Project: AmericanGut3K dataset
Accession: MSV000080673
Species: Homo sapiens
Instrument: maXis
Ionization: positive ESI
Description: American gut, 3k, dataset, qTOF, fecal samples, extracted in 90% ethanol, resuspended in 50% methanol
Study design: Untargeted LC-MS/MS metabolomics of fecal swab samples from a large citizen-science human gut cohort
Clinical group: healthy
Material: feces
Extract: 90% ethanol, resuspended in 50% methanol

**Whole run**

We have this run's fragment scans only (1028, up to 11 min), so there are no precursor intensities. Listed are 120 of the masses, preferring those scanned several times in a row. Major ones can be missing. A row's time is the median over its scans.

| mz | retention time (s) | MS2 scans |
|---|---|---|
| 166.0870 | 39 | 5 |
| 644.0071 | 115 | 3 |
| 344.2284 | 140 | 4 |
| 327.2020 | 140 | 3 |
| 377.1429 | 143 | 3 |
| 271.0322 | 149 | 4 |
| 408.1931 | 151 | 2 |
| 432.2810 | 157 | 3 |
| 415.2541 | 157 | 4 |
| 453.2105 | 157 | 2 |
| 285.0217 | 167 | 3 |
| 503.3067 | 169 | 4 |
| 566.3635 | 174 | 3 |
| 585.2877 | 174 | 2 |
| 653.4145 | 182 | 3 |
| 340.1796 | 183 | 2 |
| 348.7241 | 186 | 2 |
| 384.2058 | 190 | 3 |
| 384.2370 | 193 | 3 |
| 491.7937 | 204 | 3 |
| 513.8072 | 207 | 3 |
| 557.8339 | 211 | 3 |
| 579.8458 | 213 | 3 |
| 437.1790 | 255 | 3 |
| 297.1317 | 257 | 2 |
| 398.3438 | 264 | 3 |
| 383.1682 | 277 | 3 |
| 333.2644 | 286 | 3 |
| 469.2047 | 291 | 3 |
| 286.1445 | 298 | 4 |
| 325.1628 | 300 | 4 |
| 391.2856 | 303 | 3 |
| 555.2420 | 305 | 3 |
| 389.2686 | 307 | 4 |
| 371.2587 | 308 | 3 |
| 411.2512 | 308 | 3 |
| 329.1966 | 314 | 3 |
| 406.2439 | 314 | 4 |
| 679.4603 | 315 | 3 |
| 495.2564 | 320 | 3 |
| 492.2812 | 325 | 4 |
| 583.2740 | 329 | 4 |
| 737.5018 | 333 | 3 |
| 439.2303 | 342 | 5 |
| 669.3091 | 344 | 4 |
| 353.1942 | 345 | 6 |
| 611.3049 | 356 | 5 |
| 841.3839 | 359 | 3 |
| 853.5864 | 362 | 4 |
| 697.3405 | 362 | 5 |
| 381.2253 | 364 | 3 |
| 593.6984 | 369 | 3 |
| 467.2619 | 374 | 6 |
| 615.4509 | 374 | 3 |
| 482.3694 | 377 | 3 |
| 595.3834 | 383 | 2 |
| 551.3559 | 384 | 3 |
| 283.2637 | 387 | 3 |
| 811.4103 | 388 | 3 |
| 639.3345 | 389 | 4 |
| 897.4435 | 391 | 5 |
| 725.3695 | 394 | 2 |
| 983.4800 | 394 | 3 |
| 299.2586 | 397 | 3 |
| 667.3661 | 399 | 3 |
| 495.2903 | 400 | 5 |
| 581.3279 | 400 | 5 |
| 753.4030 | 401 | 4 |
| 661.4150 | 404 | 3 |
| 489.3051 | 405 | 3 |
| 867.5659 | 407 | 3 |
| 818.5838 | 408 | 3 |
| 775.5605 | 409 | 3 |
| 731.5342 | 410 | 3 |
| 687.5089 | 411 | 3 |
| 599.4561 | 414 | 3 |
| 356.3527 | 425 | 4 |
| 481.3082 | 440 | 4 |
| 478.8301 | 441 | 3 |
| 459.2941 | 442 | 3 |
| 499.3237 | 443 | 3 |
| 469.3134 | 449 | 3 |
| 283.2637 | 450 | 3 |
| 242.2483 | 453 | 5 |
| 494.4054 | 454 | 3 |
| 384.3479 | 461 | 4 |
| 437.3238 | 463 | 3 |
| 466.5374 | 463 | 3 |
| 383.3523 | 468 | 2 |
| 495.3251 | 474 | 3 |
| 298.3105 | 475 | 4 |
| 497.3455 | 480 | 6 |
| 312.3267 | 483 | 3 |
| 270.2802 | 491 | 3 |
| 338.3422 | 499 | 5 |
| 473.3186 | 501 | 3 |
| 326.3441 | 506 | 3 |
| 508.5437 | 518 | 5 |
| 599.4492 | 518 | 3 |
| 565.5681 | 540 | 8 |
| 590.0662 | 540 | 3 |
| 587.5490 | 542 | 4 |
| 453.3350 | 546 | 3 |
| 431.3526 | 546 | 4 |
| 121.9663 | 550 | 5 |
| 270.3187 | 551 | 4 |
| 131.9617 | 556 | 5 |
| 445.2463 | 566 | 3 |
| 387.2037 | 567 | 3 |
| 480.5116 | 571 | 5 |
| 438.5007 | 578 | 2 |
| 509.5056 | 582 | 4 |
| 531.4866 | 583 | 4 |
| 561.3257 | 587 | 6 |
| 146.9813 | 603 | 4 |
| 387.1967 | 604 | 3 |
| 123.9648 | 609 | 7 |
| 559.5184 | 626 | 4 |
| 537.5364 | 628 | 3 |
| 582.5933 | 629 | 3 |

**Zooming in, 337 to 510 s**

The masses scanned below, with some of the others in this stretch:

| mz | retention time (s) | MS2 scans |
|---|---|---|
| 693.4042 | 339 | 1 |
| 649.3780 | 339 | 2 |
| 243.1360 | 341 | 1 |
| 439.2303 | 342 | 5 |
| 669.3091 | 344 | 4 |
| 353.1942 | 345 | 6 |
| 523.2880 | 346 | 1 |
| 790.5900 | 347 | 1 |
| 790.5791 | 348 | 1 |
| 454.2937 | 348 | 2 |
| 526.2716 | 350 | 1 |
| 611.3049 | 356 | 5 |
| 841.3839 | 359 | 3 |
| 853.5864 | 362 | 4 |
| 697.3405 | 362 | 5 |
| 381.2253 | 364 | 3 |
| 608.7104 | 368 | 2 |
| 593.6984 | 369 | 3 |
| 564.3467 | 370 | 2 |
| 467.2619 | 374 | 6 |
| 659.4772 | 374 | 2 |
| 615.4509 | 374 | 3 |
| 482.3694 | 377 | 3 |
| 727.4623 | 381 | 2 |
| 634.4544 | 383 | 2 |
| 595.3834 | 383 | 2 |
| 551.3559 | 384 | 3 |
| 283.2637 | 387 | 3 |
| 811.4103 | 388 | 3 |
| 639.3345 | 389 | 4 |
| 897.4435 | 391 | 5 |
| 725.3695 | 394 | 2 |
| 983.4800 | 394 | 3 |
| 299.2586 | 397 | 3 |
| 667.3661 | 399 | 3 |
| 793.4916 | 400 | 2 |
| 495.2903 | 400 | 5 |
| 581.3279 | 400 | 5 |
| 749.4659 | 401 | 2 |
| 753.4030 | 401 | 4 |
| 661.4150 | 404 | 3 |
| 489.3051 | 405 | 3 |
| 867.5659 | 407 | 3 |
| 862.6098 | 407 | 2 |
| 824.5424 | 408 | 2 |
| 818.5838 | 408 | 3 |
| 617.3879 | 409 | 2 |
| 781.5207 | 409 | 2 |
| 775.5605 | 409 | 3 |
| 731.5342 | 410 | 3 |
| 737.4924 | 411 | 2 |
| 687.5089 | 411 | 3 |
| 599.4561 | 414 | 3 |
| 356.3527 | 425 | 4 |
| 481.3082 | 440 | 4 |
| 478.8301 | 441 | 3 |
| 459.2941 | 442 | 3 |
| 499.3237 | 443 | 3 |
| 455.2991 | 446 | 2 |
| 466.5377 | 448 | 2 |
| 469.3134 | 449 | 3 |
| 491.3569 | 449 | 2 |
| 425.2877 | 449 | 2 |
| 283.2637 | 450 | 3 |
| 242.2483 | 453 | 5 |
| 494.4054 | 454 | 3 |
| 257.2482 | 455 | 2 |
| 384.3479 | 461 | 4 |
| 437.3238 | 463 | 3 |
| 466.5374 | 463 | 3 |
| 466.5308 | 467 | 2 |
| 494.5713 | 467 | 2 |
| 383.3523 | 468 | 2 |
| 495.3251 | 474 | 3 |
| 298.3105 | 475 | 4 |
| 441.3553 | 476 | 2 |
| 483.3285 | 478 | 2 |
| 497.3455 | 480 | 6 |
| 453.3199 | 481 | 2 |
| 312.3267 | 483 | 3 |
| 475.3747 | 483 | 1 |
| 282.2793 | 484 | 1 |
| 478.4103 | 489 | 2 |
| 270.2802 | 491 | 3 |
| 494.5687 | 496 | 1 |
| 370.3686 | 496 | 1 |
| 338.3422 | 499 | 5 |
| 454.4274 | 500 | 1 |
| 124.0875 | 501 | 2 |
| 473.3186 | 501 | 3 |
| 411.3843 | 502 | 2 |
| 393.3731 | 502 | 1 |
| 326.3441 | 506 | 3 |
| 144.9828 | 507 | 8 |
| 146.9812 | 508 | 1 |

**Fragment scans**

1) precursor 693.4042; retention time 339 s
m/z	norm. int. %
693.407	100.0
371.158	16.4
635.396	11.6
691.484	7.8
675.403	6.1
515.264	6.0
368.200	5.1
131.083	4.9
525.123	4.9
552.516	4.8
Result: Best ion formula, uncertain: C32H62NaO14+. This ion alone may not settle the call.

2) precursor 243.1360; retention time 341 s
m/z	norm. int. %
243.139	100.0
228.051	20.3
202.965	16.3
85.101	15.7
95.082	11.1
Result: Best ion formula, uncertain: C14H20NaO2+. This scan alone may not settle the call.

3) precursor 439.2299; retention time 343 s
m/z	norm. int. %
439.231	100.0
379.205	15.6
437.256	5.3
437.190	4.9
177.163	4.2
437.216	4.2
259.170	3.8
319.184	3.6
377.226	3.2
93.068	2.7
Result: Best ion formula, uncertain: C21H36NaO8+. This scan alone may not settle the call.

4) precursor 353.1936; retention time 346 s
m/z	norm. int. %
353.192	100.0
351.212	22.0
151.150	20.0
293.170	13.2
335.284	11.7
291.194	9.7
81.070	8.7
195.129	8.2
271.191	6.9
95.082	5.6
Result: Ion formula C17H30NaO6+; adduct and structure open. This scan alone may not settle the call.

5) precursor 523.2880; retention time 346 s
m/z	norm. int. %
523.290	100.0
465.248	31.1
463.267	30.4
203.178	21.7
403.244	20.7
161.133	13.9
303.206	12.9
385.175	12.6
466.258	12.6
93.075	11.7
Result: Best ion formula, uncertain: C26H44NaO9+.

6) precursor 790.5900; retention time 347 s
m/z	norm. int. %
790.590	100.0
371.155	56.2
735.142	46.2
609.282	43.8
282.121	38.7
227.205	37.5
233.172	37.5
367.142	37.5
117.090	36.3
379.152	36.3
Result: Best ion formula, uncertain: C39H84NO14+. This scan alone may not settle the call. Much of the strong signal is not assigned to this ion.

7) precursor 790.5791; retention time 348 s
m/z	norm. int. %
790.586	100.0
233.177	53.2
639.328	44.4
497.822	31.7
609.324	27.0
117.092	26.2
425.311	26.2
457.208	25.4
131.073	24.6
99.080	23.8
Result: Fragments with one fitting formula: 117.092 C6H13O2+.

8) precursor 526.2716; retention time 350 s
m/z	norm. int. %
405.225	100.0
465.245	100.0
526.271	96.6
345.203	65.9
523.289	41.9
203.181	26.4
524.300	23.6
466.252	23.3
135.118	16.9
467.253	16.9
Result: Mass differences fit C2H4O2 to 466.252.

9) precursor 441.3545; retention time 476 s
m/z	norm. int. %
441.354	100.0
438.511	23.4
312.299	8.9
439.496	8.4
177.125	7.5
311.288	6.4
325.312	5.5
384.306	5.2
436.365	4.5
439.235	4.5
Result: Best ion formula, uncertain: C26H49O5+. This scan alone may not settle the call.

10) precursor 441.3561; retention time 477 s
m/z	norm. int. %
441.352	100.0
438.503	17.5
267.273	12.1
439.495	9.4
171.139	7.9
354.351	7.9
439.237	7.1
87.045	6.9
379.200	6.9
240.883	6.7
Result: Fragments with one fitting formula: 171.139 C10H19O2+, 87.045 C4H7O2+.

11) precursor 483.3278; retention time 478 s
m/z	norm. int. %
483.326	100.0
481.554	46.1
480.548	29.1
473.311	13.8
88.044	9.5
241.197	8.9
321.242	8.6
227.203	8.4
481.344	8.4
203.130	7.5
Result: Best ion formula, uncertain: C25H48NaO7+. This ion alone may not settle the call.

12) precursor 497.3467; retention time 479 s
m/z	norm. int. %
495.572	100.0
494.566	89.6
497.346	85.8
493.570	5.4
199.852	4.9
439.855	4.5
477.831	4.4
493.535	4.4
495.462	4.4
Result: Best ion formula, uncertain: C28H49O7+. This scan alone may not settle the call. Much of the strong signal is not assigned to this ion.

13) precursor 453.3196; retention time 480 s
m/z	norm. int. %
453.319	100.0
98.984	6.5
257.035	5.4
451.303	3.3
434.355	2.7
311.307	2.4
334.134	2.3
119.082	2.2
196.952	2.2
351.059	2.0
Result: Best ion formula, uncertain: C26H45O6+. This scan alone may not settle the call.

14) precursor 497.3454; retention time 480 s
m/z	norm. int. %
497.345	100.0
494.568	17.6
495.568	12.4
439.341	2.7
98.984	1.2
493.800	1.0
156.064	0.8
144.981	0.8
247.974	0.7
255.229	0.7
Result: Best ion formula, uncertain: C28H49O7+. This scan alone may not settle the call.

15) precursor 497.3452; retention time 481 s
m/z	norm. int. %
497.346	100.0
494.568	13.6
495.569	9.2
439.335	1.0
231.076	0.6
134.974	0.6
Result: Best ion formula, uncertain: C28H49O7+. This scan alone may not settle the call.

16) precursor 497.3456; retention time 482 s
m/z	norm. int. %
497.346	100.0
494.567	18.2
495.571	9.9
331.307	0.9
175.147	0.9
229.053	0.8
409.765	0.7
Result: Best ion formula, uncertain: C28H49O7+. This scan alone may not settle the call.

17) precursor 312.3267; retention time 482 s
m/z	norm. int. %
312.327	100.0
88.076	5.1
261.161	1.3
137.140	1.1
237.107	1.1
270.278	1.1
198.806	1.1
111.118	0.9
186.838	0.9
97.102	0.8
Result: Best ion formula, uncertain: C20H42NO+.

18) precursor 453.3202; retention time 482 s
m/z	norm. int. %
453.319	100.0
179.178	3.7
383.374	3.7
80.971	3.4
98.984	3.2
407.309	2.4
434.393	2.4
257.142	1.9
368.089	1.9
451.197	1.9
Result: Best ion formula, uncertain: C24H46NaO6+. This scan alone may not settle the call.

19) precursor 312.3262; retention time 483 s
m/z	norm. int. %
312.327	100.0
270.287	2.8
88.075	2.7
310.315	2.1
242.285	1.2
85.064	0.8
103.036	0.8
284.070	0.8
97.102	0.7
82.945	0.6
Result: Best ion formula, uncertain: C20H42NO+.

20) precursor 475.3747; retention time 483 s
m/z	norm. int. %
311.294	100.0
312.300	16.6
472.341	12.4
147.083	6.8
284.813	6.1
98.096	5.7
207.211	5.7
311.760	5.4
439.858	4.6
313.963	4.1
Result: Fragments with one fitting formula: 98.096 C6H12N+. Formula candidates: C25H51N2O6+, score 0.12.

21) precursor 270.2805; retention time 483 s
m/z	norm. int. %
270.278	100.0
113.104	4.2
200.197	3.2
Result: Best ion formula, uncertain: C17H36NO+. This scan alone may not settle the call.

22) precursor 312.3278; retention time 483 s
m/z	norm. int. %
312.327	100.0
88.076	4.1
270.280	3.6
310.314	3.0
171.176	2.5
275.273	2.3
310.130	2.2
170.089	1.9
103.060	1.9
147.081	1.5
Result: Ion formula C20H42NO+; adduct and structure open. This scan alone may not settle the call.

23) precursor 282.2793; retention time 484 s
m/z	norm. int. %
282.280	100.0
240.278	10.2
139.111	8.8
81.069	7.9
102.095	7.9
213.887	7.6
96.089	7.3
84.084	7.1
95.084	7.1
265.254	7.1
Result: Ion formula C18H36NO+; adduct and structure open.

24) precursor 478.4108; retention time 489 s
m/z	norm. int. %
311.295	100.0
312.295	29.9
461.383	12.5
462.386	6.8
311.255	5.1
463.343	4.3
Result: Ion formula C26H56NO6+; adduct and structure open. Much of the strong signal is not assigned to this ion.

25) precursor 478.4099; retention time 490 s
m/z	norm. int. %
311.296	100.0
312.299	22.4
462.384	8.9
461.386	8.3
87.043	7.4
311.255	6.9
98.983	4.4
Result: Ion formula C26H56NO6+; adduct and structure open. Much of the strong signal is not assigned to this ion.

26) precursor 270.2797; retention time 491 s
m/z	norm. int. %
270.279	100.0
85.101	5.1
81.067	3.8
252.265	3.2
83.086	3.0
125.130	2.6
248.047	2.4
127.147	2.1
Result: Ion formula C17H36NO+; adduct and structure open.

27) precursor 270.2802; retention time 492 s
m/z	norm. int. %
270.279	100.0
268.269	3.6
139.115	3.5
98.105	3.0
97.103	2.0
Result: Ion formula C17H36NO+; adduct and structure open. This scan alone may not settle the call.

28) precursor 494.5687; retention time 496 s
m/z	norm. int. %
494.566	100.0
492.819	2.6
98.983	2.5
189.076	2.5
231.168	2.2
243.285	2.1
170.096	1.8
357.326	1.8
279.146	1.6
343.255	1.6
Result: Best ion formula, uncertain: C34H72N+. This scan alone may not settle the call.

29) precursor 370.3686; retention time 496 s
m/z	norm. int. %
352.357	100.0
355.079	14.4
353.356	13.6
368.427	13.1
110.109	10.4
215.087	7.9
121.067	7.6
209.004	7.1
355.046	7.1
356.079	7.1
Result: Best ion formula, uncertain: C23H48NO2+.
Fragment ions:
m/z 352.357 C23H46NO+ (H2O lost)

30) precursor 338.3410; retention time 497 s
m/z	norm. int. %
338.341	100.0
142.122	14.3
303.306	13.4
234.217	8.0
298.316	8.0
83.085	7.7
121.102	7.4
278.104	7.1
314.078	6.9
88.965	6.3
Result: Best ion formula, uncertain: C22H44NO+.

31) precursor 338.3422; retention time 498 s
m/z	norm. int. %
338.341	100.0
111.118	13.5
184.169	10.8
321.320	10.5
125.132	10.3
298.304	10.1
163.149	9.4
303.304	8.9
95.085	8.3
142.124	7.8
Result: A weak lead: FA 22:1 amide, C22H43NO, [M+H]+.

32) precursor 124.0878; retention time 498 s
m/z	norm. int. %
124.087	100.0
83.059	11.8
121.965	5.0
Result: Best ion formula, uncertain: C6H10N3+. This scan alone may not settle the call.
Fragment ions:
m/z 83.059 C4H7N2+ (C2H3N lost)
m/z 124.087 C6H10N3+ precursor

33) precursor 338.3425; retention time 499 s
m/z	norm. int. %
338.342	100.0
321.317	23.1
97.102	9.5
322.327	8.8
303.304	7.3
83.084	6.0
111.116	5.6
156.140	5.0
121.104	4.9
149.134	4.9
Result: Ion formula C22H44NO+; adduct and structure open. This scan alone may not settle the call.

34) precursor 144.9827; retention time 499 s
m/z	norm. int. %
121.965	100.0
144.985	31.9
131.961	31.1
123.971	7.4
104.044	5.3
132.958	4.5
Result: Best ion formula, uncertain: C5H2N2NaS+. Much of the strong signal is not assigned to this ion.

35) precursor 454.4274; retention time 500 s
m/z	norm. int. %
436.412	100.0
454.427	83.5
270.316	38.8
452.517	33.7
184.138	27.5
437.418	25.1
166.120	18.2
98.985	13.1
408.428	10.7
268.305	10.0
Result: Best ion formula, uncertain: C28H56NO3+.
Fragment ions:
m/z 270.316 C18H40N+
m/z 436.412 C28H54NO2+ (H2O lost)
m/z 454.427 C28H56NO3+ precursor

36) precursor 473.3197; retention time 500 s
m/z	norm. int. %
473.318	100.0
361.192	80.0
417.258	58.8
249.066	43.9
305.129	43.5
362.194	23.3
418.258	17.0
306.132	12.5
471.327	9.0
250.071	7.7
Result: Best ion formula, uncertain: C29H46O3P+. Likely class: Benzene and substituted derivatives. This scan alone may not settle the call.
Ranked candidates for C29H45O3P [M+H]+:
bis(2,4-ditert-butylphenyl) methyl phosphite, COP(Oc1ccc(C(C)(C)C)cc1C(C)(C)C)Oc1ccc(C(C)(C)C)cc1C(C)(C)C, p=19%
CC(C)(C)c1ccc(OP(C)(=O)Oc2ccc(C(C)(C)C)cc2C(C)(C)C)c(C(C)(C)C)c1, p=10%
other, p=71%
Fragment ions:
m/z 249.066 C13H14O3P+
m/z 305.129 C17H22O3P+
m/z 361.192 C21H30O3P+
m/z 473.318 C29H46O3P+ precursor

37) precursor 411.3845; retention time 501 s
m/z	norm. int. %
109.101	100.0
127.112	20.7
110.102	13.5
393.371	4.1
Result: Ion formula C26H51O3+; adduct and structure open. This scan alone may not settle the call.
Ranked candidates for C26H50O3 [M+H]+:
4-(oxolan-2-yl)butan-2-yl octadecanoate, CCCCCCCCCCCCCCCCCC(=O)OC(C)CCC1CCCO1, p=13%
6-(oxiran-2-yl)hexyl octadecanoate, CCCCCCCCCCCCCCCCCC(=O)OCCCCCCC1CO1, p=4%
other, p=83%
Fragment ions:
m/z 109.101 C8H13+
m/z 127.112 C8H15O+
m/z 393.371 C26H49O2+ (H2O lost)

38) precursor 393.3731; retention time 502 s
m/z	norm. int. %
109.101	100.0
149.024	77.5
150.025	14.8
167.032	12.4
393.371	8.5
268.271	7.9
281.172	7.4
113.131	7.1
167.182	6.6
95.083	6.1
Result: Best ion formula, uncertain: C26H49O2+. This scan alone may not settle the call. Much of the strong signal is not assigned to this ion.

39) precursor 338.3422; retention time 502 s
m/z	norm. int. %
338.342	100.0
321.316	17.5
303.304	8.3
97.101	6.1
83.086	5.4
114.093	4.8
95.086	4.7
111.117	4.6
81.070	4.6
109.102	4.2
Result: A weak lead: FA 22:1 amide, C22H43NO, [M+H]+.
Fragment ions:
m/z 81.070 C6H9+
m/z 83.086 C6H11+
m/z 95.086 C7H11+
m/z 97.101 C7H13+
m/z 109.102 C8H13+
m/z 111.117 C8H15+
m/z 303.304 C22H39+ (H2O + NH3 lost)
m/z 321.316 C22H41O+ (NH3 lost)
m/z 338.342 C22H44NO+ precursor

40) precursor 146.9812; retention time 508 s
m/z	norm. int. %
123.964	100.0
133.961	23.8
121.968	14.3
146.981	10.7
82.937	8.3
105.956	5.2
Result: Reads as inorganic or metal-containing ion.

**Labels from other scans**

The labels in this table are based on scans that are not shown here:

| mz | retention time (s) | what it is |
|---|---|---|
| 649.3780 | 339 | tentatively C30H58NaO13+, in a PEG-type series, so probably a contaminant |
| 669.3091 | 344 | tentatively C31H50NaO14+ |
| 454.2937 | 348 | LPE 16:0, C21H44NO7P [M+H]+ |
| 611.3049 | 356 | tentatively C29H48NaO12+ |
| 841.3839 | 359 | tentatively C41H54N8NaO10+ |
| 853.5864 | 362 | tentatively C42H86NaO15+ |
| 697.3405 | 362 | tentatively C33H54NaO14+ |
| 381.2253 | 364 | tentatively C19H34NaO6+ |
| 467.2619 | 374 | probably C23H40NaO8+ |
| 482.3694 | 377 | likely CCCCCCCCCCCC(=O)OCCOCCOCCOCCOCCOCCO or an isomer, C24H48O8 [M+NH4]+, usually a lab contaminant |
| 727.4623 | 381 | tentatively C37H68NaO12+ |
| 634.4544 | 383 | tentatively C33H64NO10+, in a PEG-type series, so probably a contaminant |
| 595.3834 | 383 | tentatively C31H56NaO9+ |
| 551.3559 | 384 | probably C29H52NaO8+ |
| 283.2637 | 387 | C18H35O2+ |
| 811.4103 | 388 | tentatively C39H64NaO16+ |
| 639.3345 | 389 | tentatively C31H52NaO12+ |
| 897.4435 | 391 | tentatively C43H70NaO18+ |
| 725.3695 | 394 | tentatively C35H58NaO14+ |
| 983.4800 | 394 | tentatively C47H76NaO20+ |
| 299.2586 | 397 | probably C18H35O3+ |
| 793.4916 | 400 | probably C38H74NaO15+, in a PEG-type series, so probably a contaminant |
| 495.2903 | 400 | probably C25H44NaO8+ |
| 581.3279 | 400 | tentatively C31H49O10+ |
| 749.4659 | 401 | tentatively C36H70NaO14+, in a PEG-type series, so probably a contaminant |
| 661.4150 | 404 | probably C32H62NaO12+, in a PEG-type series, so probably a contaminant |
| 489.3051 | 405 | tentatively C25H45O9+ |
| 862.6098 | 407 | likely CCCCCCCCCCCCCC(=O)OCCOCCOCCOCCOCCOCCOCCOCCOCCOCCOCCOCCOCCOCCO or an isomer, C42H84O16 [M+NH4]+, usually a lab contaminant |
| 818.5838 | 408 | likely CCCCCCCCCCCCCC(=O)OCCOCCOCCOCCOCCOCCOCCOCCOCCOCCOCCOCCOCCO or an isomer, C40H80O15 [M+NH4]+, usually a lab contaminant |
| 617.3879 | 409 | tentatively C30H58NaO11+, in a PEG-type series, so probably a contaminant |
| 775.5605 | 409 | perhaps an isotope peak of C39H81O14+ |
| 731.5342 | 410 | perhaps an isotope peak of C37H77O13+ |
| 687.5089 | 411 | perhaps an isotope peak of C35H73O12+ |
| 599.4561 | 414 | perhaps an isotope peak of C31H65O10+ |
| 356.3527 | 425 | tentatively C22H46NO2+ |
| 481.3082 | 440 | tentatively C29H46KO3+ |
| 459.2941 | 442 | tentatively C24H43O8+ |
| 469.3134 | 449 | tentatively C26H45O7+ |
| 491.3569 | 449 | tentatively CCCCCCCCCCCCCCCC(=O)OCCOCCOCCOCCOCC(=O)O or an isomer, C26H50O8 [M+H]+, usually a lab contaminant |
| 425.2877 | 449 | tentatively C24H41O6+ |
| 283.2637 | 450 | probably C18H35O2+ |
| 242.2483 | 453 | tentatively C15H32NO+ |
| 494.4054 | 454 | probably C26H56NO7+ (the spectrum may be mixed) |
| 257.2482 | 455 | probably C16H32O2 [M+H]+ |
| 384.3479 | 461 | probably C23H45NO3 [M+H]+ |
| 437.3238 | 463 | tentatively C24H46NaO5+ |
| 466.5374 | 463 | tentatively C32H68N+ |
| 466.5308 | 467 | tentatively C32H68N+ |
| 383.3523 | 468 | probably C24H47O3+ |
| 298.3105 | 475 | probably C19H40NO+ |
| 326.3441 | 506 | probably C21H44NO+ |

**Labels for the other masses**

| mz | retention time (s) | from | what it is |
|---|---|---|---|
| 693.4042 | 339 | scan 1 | tentatively C32H62NaO14+, in a PEG-type series, so probably a contaminant |
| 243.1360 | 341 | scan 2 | tentatively C14H20NaO2+ |
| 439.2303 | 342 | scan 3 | tentatively C21H36NaO8+ |
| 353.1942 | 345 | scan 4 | probably C17H30NaO6+ |
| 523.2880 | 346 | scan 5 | tentatively C26H44NaO9+ |
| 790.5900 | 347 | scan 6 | tentatively C39H84NO14+ (the spectrum may be mixed) |
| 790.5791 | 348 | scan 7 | not assigned |
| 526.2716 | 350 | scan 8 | not assigned |
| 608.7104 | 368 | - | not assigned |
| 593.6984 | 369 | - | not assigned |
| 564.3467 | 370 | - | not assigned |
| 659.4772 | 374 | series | probably a PEG-type polymer or detergent, one of a series with steps of C2H4O |
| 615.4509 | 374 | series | probably a PEG-type polymer or detergent, one of a series with steps of C2H4O |
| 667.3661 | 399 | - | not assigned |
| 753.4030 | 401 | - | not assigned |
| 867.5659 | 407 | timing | probably [M+Na]+ of the molecule that gives 862.6098 (C42H84O16), usually a lab contaminant |
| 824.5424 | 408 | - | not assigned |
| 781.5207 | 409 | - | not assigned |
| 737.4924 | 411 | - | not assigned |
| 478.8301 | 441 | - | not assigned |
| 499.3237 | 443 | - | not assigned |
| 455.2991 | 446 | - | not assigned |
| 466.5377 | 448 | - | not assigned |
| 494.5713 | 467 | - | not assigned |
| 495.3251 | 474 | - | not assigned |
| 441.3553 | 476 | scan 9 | tentatively C26H49O5+ |
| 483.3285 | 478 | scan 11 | tentatively C25H48NaO7+ |
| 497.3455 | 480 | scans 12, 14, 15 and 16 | tentatively C28H49O7+ (the spectrum may be mixed) |
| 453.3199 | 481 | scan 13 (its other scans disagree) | tentatively C26H45O6+ |
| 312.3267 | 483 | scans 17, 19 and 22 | tentatively C20H42NO+ |
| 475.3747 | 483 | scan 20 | not assigned |
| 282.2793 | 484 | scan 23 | probably C18H36NO+ |
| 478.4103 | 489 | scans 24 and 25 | probably C26H56NO6+ (the spectrum may be mixed) |
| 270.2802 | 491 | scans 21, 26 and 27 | tentatively C17H36NO+ |
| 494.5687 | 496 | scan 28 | tentatively C34H72N+ |
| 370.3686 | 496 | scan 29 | tentatively C23H48NO2+ |
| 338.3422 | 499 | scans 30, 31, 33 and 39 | tentatively FA 22:1 amide, C22H43NO [M+H]+, usually a lab contaminant |
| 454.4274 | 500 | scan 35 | tentatively C28H56NO3+ |
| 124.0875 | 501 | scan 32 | tentatively C6H10N3+ |
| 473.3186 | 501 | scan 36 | tentatively C29H46O3P+ |
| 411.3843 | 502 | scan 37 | probably C26H51O3+ |
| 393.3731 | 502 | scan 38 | tentatively C26H49O2+ (the spectrum may be mixed) |
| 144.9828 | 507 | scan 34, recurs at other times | tentatively C5H2N2NaS+ (the spectrum may be mixed) (perhaps background, or a peak's tail) |
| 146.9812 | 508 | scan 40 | probably an inorganic or metal-containing ion |

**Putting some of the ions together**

- At 407 s, 2 masses probably come from one molecule, likely CCCCCCCCCCCCCC(=O)OCCOCCOCCOCCOCCOCCOCCOCCOCCOCCOCCOCCOCCOCCO or an isomer (C42H84O16), usually a lab contaminant: 862.6098 [M+NH4]+ and 867.5659 [M+Na]+.